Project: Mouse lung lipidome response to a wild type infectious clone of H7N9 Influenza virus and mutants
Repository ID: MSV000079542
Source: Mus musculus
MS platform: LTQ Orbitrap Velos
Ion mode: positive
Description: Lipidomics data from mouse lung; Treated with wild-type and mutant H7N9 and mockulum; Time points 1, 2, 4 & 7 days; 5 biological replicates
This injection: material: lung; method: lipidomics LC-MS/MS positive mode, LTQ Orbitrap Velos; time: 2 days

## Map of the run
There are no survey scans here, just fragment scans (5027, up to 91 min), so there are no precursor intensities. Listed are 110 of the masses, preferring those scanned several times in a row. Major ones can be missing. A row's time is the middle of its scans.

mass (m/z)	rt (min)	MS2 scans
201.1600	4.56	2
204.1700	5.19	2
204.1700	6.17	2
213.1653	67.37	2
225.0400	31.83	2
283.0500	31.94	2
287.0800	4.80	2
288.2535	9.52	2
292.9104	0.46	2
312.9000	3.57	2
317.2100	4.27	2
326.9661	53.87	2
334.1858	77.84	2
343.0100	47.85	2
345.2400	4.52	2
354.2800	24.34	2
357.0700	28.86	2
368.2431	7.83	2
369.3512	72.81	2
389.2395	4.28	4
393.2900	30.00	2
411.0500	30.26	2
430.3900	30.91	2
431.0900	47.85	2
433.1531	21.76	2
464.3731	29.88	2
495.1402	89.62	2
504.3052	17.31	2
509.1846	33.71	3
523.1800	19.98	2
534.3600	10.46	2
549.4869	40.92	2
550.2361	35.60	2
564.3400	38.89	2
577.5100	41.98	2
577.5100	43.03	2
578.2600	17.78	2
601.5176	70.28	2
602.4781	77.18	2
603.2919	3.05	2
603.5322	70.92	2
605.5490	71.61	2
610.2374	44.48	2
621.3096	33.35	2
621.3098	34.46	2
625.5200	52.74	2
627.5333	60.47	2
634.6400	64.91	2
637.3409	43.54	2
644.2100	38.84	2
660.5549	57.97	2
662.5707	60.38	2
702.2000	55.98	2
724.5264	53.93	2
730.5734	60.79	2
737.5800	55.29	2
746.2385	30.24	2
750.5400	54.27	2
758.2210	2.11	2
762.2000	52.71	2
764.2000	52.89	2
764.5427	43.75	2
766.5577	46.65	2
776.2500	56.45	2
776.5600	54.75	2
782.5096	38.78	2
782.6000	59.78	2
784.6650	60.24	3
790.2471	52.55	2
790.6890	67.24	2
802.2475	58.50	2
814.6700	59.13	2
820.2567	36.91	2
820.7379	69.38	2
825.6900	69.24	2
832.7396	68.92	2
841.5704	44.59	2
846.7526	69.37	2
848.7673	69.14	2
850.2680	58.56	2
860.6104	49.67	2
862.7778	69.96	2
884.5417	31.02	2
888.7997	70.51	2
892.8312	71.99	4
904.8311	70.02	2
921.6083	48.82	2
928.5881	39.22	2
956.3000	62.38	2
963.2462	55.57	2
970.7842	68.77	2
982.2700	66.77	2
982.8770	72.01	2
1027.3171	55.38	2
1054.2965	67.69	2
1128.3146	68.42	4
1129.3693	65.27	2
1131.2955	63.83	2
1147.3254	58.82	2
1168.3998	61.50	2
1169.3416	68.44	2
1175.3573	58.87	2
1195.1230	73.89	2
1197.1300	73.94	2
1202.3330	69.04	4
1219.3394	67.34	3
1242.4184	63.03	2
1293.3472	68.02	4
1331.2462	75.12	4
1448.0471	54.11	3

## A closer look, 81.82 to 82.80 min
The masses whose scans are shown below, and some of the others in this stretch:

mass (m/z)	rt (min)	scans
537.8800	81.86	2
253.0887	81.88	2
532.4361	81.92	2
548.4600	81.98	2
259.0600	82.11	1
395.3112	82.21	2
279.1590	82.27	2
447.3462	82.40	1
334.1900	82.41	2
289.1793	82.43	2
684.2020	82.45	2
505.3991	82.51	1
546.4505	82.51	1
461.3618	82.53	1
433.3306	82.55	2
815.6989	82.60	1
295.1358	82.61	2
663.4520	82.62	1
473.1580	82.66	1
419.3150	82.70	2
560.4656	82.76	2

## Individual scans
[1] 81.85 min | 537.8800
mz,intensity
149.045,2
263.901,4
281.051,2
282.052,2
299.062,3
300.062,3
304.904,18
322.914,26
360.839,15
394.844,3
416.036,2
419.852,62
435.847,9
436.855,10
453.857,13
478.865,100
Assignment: Likely inorganic or metal-containing ion.

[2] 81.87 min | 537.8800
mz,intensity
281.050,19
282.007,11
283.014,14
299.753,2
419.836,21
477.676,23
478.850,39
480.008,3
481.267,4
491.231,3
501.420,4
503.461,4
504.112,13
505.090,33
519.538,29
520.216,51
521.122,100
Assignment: Likely inorganic or metal-containing ion. This scan alone may not settle the call.

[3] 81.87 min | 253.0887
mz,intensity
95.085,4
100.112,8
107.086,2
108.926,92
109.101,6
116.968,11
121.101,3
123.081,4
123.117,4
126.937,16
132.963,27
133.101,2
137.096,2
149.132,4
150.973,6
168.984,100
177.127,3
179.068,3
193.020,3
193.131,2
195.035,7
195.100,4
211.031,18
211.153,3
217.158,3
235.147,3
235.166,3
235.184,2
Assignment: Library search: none. Formula: undetermined. Low-mass fragments fit 109.101 C8H13+.

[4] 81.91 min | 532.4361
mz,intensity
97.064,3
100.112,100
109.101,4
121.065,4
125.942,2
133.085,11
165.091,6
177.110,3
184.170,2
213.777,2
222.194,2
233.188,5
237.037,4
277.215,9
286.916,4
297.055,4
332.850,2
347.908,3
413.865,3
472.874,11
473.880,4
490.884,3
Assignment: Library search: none. Ranked ion formulas (unconfirmed): C33H58NO4+, score 0.70; C30H62NO4S+, score 0.09. Low-mass fragments fit 165.091 C10H13O2+, 100.112 C6H14N+.

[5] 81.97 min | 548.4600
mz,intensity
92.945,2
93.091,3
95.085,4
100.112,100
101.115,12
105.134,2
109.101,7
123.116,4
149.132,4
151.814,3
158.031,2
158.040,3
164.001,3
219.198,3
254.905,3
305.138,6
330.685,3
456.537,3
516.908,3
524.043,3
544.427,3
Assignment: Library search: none. Formula: undetermined. Low-mass fragments fit 109.101 C8H13+, 100.112 C6H14N+.

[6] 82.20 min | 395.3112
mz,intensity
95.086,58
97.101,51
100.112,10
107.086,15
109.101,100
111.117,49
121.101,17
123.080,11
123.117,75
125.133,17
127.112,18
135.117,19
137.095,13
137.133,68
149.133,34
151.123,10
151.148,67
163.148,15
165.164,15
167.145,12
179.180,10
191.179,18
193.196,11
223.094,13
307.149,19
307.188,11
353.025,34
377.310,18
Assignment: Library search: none. Formula: undetermined. Low-mass fragments fit 151.148 C11H19+, 137.133 C10H17+, 123.117 C9H15+, 109.101 C8H13+, 95.086 C7H11+.

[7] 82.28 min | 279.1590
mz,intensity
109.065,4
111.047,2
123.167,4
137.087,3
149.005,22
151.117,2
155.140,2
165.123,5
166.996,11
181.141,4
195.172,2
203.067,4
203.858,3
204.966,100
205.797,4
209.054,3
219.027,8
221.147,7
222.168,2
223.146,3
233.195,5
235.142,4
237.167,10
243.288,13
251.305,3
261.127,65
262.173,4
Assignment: Ion formula C16H23O4+; adduct and structure open. This scan alone may not settle the call. Some main peaks are unassigned, so the spectrum may be mixed.

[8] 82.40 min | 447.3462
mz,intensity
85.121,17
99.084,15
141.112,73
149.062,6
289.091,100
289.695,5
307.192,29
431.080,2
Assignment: Ion C28H47O4+, likely [M+H]+ of C28H46O4; structure open. Some main peaks are unassigned, so the spectrum may be mixed.

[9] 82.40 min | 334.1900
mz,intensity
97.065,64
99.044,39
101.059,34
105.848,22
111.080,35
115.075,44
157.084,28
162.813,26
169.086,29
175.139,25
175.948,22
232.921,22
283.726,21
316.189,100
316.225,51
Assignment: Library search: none. Formula: undetermined. Low-mass fragments fit 115.075 C6H11O2+, 99.044 C5H7O2+, 97.065 C6H9O+.

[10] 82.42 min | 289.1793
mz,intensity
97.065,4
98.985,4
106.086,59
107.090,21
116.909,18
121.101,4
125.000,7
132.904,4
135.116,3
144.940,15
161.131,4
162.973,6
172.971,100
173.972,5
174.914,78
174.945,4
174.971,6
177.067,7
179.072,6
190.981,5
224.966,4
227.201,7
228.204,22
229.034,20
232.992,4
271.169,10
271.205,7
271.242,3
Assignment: Ion formula C18H25O3+; adduct and structure open. This scan alone may not settle the call. Some main peaks are unassigned, so the spectrum may be mixed.

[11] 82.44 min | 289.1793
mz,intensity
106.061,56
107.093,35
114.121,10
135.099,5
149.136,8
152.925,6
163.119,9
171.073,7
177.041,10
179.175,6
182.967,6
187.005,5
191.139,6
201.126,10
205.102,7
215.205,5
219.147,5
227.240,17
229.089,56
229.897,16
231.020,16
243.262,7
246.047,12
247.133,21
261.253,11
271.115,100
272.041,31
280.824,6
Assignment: Best ion formula, uncertain: C18H25O3+. Some main peaks are unassigned, so the spectrum may be mixed.

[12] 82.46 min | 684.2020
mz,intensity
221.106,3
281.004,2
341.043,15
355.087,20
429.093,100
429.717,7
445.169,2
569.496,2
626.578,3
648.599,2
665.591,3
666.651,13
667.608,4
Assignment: Likely siloxane background ion. This scan alone may not settle the call.

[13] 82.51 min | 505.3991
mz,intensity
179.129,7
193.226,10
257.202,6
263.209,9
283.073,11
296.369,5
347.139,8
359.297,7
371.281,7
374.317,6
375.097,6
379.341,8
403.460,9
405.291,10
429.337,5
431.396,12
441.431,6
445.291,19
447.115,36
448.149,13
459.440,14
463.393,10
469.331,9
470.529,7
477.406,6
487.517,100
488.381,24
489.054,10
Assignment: Best ion formula, uncertain: C30H53N2O4+. This scan alone may not settle the call. Some main peaks are unassigned, so the spectrum may be mixed.

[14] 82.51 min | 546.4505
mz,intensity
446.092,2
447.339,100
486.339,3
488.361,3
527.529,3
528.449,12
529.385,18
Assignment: Best ion formula, uncertain: C34H60NO4+. This scan alone may not settle the call. Some main peaks are unassigned, so the spectrum may be mixed.

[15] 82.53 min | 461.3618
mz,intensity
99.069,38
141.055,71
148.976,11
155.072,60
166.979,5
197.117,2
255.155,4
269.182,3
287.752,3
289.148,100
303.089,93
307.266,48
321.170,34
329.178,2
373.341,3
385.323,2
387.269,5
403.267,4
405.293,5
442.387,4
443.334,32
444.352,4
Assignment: Ion formula C29H49O4+; adduct and structure open. This scan alone may not settle the call. Some main peaks are unassigned, so the spectrum may be mixed.

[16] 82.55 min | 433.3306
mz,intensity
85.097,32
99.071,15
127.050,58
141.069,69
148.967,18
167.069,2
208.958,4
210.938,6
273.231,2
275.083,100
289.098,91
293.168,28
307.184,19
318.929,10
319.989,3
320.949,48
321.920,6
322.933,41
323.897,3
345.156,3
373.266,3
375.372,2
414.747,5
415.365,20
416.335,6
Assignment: Best ion formula, uncertain: C27H45O4+. This scan alone may not settle the call. Some main peaks are unassigned, so the spectrum may be mixed.

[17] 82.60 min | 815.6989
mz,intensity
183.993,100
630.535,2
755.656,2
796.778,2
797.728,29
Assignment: Tentatively the lipid SM 42:1;O2 (C47H95N2O6P, [M+H]+).

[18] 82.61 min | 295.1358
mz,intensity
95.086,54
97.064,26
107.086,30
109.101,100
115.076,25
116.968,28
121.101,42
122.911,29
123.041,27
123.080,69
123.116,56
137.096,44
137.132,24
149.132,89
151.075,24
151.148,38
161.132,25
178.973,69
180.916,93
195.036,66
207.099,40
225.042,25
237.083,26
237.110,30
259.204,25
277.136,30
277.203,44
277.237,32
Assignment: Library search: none. Formula: undetermined. Low-mass fragments fit 149.132 C11H17+, 123.116 C9H15+, 123.080 C8H11O+, 109.101 C8H13+, 95.086 C7H11+.

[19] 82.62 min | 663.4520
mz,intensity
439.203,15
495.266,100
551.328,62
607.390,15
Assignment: Assigned ions: 551.328 C34H48O4P+, 495.266 C30H40O4P+. [M+H]+ of C42H63O4P, probably Tris(2,4-di-tert-butylphenyl)phosphate, CC(C)(C)c1ccc(OP(=O)(Oc2ccc(C(C)(C)C)cc2C(C)(C)C)Oc2ccc(C(C)(C)C)cc2C(C)(C)C)c(C(C)(C)C)c1.
Ranked candidates for C42H63O4P [M+H]+: Tris(2,4-di-tert-butylphenyl)phosphate, CC(C)(C)c1ccc(OP(=O)(Oc2ccc(C(C)(C)C)cc2C(C)(C)C)Oc2ccc(C(C)(C)C)cc2C(C)(C)C)c(C(C)(C)C)c1: 80% | tris(3,5-ditert-butylphenyl) phosphate, CC(C)(C)c1cc(OP(=O)(Oc2cc(C(C)(C)C)cc(C(C)(C)C)c2)Oc2cc(C(C)(C)C)cc(C(C)(C)C)c2)cc(C(C)(C)C)c1: 4% | not listed: 16%

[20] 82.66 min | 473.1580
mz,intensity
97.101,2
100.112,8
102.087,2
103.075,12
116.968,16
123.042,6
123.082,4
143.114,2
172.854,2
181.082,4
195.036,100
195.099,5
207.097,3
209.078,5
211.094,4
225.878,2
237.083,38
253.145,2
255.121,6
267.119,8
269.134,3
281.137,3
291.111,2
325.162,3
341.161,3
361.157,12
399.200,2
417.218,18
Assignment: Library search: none. Formula: undetermined. Low-mass fragments fit 103.075 C5H11O2+, 100.112 C6H14N+.

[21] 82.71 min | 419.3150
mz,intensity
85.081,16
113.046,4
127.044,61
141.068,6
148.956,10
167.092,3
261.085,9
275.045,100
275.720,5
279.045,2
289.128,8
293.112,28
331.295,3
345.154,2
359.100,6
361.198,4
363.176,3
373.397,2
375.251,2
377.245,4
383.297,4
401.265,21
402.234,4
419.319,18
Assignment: Ion formula C26H43O4+; adduct and structure open. This scan alone may not settle the call. Some main peaks are unassigned, so the spectrum may be mixed.

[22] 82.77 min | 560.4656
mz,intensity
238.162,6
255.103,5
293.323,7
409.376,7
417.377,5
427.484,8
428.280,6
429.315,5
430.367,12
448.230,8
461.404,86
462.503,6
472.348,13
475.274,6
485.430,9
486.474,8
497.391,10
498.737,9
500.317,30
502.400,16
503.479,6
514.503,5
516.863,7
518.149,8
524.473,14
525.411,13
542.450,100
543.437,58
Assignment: Best ion formula, uncertain: C35H62NO4+.

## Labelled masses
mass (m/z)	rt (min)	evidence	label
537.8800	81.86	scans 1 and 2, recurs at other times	probably an inorganic or metal-containing ion (perhaps background, or a peak's tail)
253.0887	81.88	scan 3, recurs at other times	unlabelled (perhaps background, or a peak's tail)
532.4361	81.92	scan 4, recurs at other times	unlabelled (perhaps background, or a peak's tail)
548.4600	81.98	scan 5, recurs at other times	unlabelled (perhaps background, or a peak's tail)
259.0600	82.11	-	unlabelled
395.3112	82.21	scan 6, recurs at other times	unlabelled (perhaps background, or a peak's tail)
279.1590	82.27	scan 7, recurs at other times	probably C16H23O4+ (the spectrum may be mixed) (perhaps background, or a peak's tail)
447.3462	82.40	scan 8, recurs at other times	probably C28H46O4 [M+H]+ (the spectrum may be mixed) (perhaps background, or a peak's tail)
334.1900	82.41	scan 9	unlabelled
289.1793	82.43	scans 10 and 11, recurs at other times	probably C18H25O3+ (the spectrum may be mixed) (perhaps background, or a peak's tail)
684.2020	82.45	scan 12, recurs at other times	probably a siloxane background ion (perhaps background, or a peak's tail)
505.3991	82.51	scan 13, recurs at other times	tentatively C30H53N2O4+ (the spectrum may be mixed) (perhaps background, or a peak's tail)
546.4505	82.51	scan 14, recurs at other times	tentatively C34H60NO4+ (the spectrum may be mixed) (perhaps background, or a peak's tail)
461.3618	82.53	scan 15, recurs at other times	probably C29H49O4+ (the spectrum may be mixed) (perhaps background, or a peak's tail)
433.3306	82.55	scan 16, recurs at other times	tentatively C27H45O4+ (the spectrum may be mixed) (perhaps background, or a peak's tail)
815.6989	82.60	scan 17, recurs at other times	tentatively SM 42:1;O2, C47H95N2O6P [M+H]+ (perhaps background, or a peak's tail)
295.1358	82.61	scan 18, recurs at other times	unlabelled (perhaps background, or a peak's tail)
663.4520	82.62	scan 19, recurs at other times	likely Tris(2,4-di-tert-butylphenyl)phosphate, C42H63O4P [M+H]+, usually a lab contaminant (perhaps background, or a peak's tail)
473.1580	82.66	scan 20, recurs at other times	unlabelled (perhaps background, or a peak's tail)
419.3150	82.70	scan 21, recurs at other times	probably C26H43O4+ (the spectrum may be mixed) (perhaps background, or a peak's tail)
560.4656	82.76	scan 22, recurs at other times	tentatively C35H62NO4+ (perhaps background, or a peak's tail)